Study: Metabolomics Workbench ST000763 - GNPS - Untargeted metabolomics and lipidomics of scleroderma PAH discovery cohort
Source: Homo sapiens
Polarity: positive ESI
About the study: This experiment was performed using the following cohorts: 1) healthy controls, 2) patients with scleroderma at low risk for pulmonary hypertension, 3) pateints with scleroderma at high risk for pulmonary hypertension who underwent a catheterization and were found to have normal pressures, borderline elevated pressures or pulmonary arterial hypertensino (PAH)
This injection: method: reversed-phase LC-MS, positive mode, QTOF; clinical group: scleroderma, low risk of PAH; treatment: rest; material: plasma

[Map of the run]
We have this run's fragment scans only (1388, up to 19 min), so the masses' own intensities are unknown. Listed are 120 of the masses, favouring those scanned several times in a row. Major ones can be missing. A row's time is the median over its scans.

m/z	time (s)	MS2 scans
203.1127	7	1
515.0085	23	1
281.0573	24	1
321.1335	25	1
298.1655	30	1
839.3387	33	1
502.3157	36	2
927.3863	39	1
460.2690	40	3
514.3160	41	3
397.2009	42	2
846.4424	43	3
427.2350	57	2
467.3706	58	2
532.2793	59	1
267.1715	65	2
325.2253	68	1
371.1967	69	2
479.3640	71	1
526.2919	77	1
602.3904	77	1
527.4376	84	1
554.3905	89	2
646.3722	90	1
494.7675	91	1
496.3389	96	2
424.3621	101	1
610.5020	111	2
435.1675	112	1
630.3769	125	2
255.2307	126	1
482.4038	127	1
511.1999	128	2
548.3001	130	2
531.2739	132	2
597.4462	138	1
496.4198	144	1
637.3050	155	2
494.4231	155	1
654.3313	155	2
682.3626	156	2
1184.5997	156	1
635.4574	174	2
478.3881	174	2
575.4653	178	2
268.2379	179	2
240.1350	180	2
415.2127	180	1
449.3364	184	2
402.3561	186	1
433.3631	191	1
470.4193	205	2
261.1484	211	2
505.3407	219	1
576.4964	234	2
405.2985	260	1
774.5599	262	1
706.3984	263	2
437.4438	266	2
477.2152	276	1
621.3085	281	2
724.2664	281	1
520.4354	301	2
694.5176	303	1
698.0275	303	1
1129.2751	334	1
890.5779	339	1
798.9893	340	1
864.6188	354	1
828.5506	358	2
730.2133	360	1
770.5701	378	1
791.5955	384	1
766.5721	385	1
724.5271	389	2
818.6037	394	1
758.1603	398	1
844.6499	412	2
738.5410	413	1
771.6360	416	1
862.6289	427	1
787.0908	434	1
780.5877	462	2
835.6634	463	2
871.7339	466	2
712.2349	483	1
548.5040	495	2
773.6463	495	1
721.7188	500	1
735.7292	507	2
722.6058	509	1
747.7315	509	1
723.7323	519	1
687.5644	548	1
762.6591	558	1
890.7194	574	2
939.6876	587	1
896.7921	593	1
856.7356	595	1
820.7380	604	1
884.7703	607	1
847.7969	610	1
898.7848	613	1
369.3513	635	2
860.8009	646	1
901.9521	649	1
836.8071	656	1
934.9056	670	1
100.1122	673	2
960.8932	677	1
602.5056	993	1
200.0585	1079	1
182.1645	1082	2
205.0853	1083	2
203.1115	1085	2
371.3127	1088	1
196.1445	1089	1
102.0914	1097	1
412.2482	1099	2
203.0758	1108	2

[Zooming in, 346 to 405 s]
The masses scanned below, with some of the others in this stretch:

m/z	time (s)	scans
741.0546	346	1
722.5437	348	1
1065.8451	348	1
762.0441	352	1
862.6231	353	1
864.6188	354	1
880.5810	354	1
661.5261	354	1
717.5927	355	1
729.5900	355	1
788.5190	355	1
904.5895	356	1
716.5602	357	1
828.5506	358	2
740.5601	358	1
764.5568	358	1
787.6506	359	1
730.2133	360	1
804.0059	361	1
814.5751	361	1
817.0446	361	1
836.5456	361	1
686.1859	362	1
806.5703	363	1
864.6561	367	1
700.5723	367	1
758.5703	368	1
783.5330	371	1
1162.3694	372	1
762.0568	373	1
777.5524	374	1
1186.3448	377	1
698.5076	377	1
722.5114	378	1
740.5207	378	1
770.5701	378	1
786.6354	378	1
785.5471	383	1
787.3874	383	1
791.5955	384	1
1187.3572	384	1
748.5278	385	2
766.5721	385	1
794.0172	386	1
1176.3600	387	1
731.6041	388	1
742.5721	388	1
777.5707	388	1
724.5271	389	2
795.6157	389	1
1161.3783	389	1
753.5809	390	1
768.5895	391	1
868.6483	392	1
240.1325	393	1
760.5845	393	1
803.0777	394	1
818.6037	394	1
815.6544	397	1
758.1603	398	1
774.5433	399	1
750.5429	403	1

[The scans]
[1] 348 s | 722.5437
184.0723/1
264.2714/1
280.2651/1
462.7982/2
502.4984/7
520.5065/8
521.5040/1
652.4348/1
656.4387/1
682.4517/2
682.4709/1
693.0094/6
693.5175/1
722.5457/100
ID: Tentative composition C40H78NNaO6P+. Another ion of the same compound would help confirm this. Confidence 0.59.
Fragment ions: 722.5457 precursor | 693.5175 C39H75NaO6P+ (CH3N lost) | 280.2651 C18H34NO+

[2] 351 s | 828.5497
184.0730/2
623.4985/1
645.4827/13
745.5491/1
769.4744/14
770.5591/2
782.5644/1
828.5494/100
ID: C46H80NNaO8P+; most likely C46H80NO8P as [M+Na]+. No structure assigned. Confidence 0.92. Class: Glycerophospholipids.
Fragment ions: 828.5494 precursor | 769.4744 C43H71NaO8P+ (C3H9N lost)

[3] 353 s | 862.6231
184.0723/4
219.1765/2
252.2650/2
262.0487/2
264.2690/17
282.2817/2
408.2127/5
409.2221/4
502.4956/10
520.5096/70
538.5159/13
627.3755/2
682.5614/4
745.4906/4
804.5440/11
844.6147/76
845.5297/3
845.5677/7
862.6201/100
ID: Tentatively the lipid Hex2Cer 34:1;O2 (C46H87NO13, [M+H]+). Confidence 0.65.
Fragment ions: 862.6201 precursor | 844.6147 C46H86NO12+ (H2O lost) | 804.5440 C42H78NO13+ (C4H10 lost) | 682.5614 C40H76NO7+ | 520.5096 C34H66NO2+ | 502.4956 C34H64NO+ | 409.2221 C22H33O7+ | 264.2690 C18H34N+

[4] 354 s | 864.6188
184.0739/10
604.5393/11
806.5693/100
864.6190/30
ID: Tentative composition C46H88NO13+. The selected precursor is its M+2 isotope peak.

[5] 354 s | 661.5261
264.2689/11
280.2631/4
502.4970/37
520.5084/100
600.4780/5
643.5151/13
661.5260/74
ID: Probably PE-Cer 34:1;O2, C36H73N2O6P, as [M+H]+. Confidence 0.73.
Fragment ions: 661.5260 precursor | 643.5151 C36H72N2O5P+ (H2O lost) | 600.4780 C34H67NO5P+ (C2H7NO lost) | 520.5084 C34H66NO2+ | 502.4970 C34H64NO+ | 280.2631 C18H34NO+ | 264.2689 C18H34N+

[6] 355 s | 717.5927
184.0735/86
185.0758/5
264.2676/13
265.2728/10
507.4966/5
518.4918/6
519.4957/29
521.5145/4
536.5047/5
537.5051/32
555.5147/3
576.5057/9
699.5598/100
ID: Lipid: SM 35:1;O2 (C40H81N2O6P, [M+H]+).
Fragment ions: 537.5051 C38H65O+ | 536.5047 C34H66NO3+ | 519.4957 C38H63+ | 518.4918 C34H64NO2+ | 264.2676 C18H34N+ | 184.0735 C5H15NO4P+

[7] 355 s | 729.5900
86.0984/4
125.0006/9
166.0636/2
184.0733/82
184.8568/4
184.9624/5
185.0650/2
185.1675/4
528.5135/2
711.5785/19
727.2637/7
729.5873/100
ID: SM 36:2;O2, C41H81N2O6P, [M+H]+; sphingomyelin by its class-specific fragments.
Fragment ions: 729.5873 precursor | 711.5785 C41H80N2O5P+ (H2O lost) | 184.0733 C5H15NO4P+ | 125.0006 C2H6O4P+

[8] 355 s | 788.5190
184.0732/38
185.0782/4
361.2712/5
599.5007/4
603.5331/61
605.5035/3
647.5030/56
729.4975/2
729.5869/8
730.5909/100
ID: Tentative composition C45H75NO8P+. Confidence 0.87. Class: Glycerophospholipids. This scan alone may not settle the call.
Fragment ions: 647.5030 C43H67O4+ | 603.5331 C39H71O4+ | 599.5007 C39H67O4+ | 184.0732 C5H15NO4P+

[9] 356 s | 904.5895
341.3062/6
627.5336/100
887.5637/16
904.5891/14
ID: C47H87NO13P+; most likely C47H83O13P as [M+NH4]+. No structure assigned. Confidence 0.99. Class: Glycerophospholipids.
Fragment ions: 904.5891 precursor | 887.5637 C47H84O13P+ (NH3 lost) | 627.5336 C41H71O4+ | 341.3062 C21H41O3+

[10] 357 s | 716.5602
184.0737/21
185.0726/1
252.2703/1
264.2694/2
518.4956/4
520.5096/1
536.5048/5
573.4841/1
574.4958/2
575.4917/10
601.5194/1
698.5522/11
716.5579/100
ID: Lipid: PC O-32:2 (C40H78NO7P, [M+H]+).
Fragment ions: 716.5579 precursor | 698.5522 C40H77NO6P+ (H2O lost) | 574.4958 C33H69NO4P+ | 536.5048 C34H66NO3+ | 520.5096 C34H66NO2+ | 518.4956 C34H64NO2+ | 264.2694 C18H34N+ | 184.0737 C5H15NO4P+

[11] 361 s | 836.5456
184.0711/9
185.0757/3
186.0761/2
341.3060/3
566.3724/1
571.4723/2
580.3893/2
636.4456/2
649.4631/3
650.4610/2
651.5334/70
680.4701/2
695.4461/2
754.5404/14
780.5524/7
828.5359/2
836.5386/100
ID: Lipid: PS 40:6 (C46H78NO10P, [M+H]+). Only the total of carbons and double bonds is known.
Fragment ions: 836.5386 precursor | 780.5524 C44H79NO8P+ (C2O2 lost) | 754.5404 C42H77NO8P+ (C4H2O2 lost) | 341.3060 C21H41O3+

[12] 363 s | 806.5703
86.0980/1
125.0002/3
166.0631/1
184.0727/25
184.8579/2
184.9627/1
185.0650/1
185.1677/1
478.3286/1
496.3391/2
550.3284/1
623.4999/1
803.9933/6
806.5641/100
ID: Level 3: PC 38:6 | C46H80NO8P | [M+H]+.
Fragment ions: 806.5641 precursor | 496.3391 C24H51NO7P+ | 184.0727 C5H15NO4P+ | 125.0002 C2H6O4P+

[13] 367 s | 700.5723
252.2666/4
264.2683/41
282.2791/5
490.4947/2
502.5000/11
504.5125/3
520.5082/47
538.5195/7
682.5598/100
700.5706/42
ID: hexosylceramide; HexCer 18:1;O2/16:0; C40H77NO8; [M+H]+.
Fragment ions: 700.5706 precursor | 682.5598 C40H76NO7+ (H2O lost) | 538.5195 C34H68NO3+ | 520.5082 C34H66NO2+ | 502.5000 C34H64NO+ | 282.2791 C18H36NO+ | 264.2683 C18H34N+

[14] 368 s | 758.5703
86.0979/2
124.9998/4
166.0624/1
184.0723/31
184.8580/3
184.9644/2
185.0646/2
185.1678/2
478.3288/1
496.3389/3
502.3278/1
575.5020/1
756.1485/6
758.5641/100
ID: [M+H]+ of PC 34:2, C42H80NO8P (rule-based lipid annotation). Only the total of carbons and double bonds is known.
Fragment ions: 758.5641 precursor | 496.3389 C24H51NO7P+ | 184.0723 C5H15NO4P+ | 124.9998 C2H6O4P+

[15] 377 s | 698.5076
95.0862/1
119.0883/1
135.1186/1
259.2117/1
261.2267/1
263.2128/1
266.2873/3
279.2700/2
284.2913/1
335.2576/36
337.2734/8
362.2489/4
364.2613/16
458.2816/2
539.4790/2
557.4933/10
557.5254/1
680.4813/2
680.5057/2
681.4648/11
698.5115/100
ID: C39H73NO7P+; most likely C39H72NO7P as [M+H]+. No structure assigned. Confidence 0.91. Class: Glycerophospholipids.
Fragment ions: 698.5115 precursor | 680.5057 C39H71NO6P+ (H2O lost) | 557.4933 C37H65O3+ | 539.4790 C37H63O2+ | 362.2489 C25H32NO+ | 337.2734 C21H37O3+ | 335.2576 C21H35O3+ | 279.2700 C19H35O+

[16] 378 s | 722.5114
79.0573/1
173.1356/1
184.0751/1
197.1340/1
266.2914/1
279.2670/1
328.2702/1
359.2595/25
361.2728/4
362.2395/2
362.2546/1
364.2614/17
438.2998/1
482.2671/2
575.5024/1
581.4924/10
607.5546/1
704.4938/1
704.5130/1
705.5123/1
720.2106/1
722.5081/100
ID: C41H73NO7P+; most likely C41H72NO7P as [M+H]+. No structure assigned. Confidence 0.98. Class: Glycerophospholipids.
Fragment ions: 722.5081 precursor | 581.4924 C39H65O3+ | 482.2671 C25H41NO6P+ | 361.2728 C23H37O3+ | 359.2595 C23H35O3+ | 279.2670 C19H35O+ | 197.1340 C15H17+ | 184.0751 C12H10NO+

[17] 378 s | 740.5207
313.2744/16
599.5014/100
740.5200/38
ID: PE 36:4, C41H74NO8P, [M+H]+; phosphatidylethanolamine by its class-specific fragments.
Fragment ions: 740.5200 precursor | 599.5014 C39H67O4+ | 313.2744 C19H37O3+

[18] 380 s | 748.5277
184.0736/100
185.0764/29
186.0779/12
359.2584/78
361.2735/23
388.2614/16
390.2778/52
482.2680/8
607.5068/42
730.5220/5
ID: The ion is C43H75NO7P+. Confidence 1.00. Class: Glycerophospholipids.
Fragment ions: 730.5220 C43H73NO6P+ (H2O lost) | 482.2680 C25H41NO6P+ | 361.2735 C23H37O3+ | 359.2584 C23H35O3+ | 184.0736 C5H15NO4P+

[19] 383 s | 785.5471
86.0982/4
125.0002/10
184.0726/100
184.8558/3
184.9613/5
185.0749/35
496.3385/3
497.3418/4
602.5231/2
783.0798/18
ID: Tentative composition C42H78N2O9P+. Confidence 0.77.
Fragment ions: 184.0726 C5H15NO4P+ | 125.0002 C2H6O4P+

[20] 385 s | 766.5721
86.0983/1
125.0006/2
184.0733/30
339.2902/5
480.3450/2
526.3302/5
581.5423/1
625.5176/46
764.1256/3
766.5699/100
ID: Lipid: PC O-36:5 (C44H80NO7P, [M+H]+).
Fragment ions: 766.5699 precursor | 526.3302 C28H49NO6P+ | 480.3450 C24H51NO6P+ | 339.2902 C21H39O3+ | 184.0733 C5H15NO4P+ | 125.0006 C2H6O4P+

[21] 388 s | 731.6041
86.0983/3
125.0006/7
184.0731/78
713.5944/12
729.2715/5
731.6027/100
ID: Fragments are those of a sphingomyelin. Mass fits SM 36:1;O2, C41H83N2O6P, as [M+H]+. Only the total of carbons and double bonds is known.
Fragment ions: 731.6027 precursor | 713.5944 C41H82N2O5P+ (H2O lost) | 184.0731 C5H15NO4P+ | 125.0006 C2H6O4P+

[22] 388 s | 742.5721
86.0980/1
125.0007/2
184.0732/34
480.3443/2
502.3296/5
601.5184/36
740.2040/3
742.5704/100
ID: Level 3: PC O-34:3 | C42H80NO7P | [M+H]+.
Fragment ions: 742.5704 precursor | 601.5184 C39H69O4+ | 502.3296 C26H49NO6P+ | 480.3443 C24H51NO6P+ | 184.0732 C5H15NO4P+ | 125.0007 C2H6O4P+

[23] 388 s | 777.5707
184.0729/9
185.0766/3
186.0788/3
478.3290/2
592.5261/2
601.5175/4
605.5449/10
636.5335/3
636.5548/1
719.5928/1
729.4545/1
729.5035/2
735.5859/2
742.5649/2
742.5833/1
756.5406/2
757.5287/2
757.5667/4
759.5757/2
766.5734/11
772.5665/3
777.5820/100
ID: Mass differences fit HF to 757.5667, C2H8NO4P to 636.5548. Formula: undetermined. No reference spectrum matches.

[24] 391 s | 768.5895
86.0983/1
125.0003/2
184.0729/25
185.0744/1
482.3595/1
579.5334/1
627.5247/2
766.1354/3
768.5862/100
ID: Level 3: PC O-36:4 | C44H82NO7P | [M+H]+.
Fragment ions: 768.5862 precursor | 482.3595 C24H53NO6P+ | 184.0729 C5H15NO4P+ | 125.0003 C2H6O4P+

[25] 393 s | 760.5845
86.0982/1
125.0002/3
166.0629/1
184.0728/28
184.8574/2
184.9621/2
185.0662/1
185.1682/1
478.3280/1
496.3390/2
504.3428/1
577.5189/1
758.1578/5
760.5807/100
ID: Level 3: PC 34:1 | C42H82NO8P | [M+H]+.
Fragment ions: 760.5807 precursor | 496.3390 C24H51NO7P+ | 184.0728 C5H15NO4P+ | 125.0002 C2H6O4P+

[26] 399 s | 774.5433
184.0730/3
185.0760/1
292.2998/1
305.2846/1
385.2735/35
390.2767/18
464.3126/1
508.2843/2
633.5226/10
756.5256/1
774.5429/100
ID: The ion is C45H77NO7P+. Confidence 1.00. Class: Glycerophospholipids.
Fragment ions: 774.5429 precursor | 508.2843 C27H43NO6P+ | 390.2767 C20H41NO4P+ | 184.0730 C5H15NO4P+

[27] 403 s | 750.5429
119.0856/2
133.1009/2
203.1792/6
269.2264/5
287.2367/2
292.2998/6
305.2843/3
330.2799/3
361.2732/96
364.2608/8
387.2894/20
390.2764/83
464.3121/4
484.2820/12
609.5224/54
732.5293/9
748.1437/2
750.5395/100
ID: C43H77NO7P+; most likely C43H76NO7P as [M+H]+. No structure assigned. Confidence 0.99. Class: Glycerophospholipids.
Fragment ions: 750.5395 precursor | 732.5293 C43H75NO6P+ (H2O lost) | 484.2820 C25H43NO6P+ | 390.2764 C20H41NO4P+ | 387.2894 C25H39O3+ | 364.2608 C18H39NO4P+ | 361.2732 C23H37O3+ | 292.2998 C20H38N+ | 269.2264 C20H29+ | 203.1792 C15H23+

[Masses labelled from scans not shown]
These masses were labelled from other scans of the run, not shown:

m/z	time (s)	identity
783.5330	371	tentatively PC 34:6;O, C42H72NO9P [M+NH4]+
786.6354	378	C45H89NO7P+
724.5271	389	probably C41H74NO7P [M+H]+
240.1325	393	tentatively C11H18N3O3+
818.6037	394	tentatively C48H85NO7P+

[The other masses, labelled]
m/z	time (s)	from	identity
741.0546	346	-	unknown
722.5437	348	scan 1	tentatively C40H78NNaO6P+
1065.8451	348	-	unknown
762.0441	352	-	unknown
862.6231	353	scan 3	tentatively Hex2Cer 34:1;O2, C46H87NO13 [M+H]+
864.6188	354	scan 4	perhaps an isotope peak of C46H88NO13+
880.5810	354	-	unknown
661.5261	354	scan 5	likely PE-Cer 34:1;O2, C36H73N2O6P [M+H]+
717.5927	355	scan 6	SM 35:1;O2, C40H81N2O6P [M+H]+
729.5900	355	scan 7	SM 36:2;O2, C41H81N2O6P [M+H]+
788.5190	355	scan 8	tentatively C45H75NO8P+
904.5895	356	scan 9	probably C47H83O13P [M+NH4]+
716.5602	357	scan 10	PC O-32:2, C40H78NO7P [M+H]+
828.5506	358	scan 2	probably C46H80NO8P [M+Na]+
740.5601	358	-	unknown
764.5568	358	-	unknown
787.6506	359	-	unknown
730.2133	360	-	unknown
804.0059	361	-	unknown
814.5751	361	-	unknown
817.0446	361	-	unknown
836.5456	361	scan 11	PS 40:6, C46H78NO10P [M+H]+
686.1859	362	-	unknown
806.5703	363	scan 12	PC 38:6, C46H80NO8P [M+H]+
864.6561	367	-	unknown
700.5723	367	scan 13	HexCer 18:1;O2/16:0, C40H77NO8 [M+H]+
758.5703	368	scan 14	PC 34:2, C42H80NO8P [M+H]+
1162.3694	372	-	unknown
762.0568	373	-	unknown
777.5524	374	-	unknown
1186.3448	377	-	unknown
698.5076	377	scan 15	probably C39H72NO7P [M+H]+
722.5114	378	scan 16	probably C41H72NO7P [M+H]+
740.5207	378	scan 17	PE 36:4, C41H74NO8P [M+H]+
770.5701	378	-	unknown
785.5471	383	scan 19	tentatively C42H78N2O9P+
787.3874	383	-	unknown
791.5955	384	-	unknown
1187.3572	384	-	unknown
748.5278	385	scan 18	C43H75NO7P+
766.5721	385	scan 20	PC O-36:5, C44H80NO7P [M+H]+
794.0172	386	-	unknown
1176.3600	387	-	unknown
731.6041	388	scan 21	SM 36:1;O2, C41H83N2O6P [M+H]+
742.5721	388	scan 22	PC O-34:3, C42H80NO7P [M+H]+
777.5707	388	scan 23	unknown
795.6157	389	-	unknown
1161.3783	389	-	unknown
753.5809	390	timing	probably [M+Na]+ of the molecule that gives 731.6041 (SM 36:1;O2)
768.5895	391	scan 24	PC O-36:4, C44H82NO7P [M+H]+
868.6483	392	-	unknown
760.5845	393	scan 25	PC 34:1, C42H82NO8P [M+H]+
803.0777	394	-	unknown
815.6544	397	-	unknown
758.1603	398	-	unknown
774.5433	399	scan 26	C45H77NO7P+
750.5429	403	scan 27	probably C43H76NO7P [M+H]+

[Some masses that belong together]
- At 388 s, 2 masses probably come from one molecule, SM 36:1;O2 (C41H83N2O6P): 731.6041 [M+H]+ and 753.5809 [M+Na]+.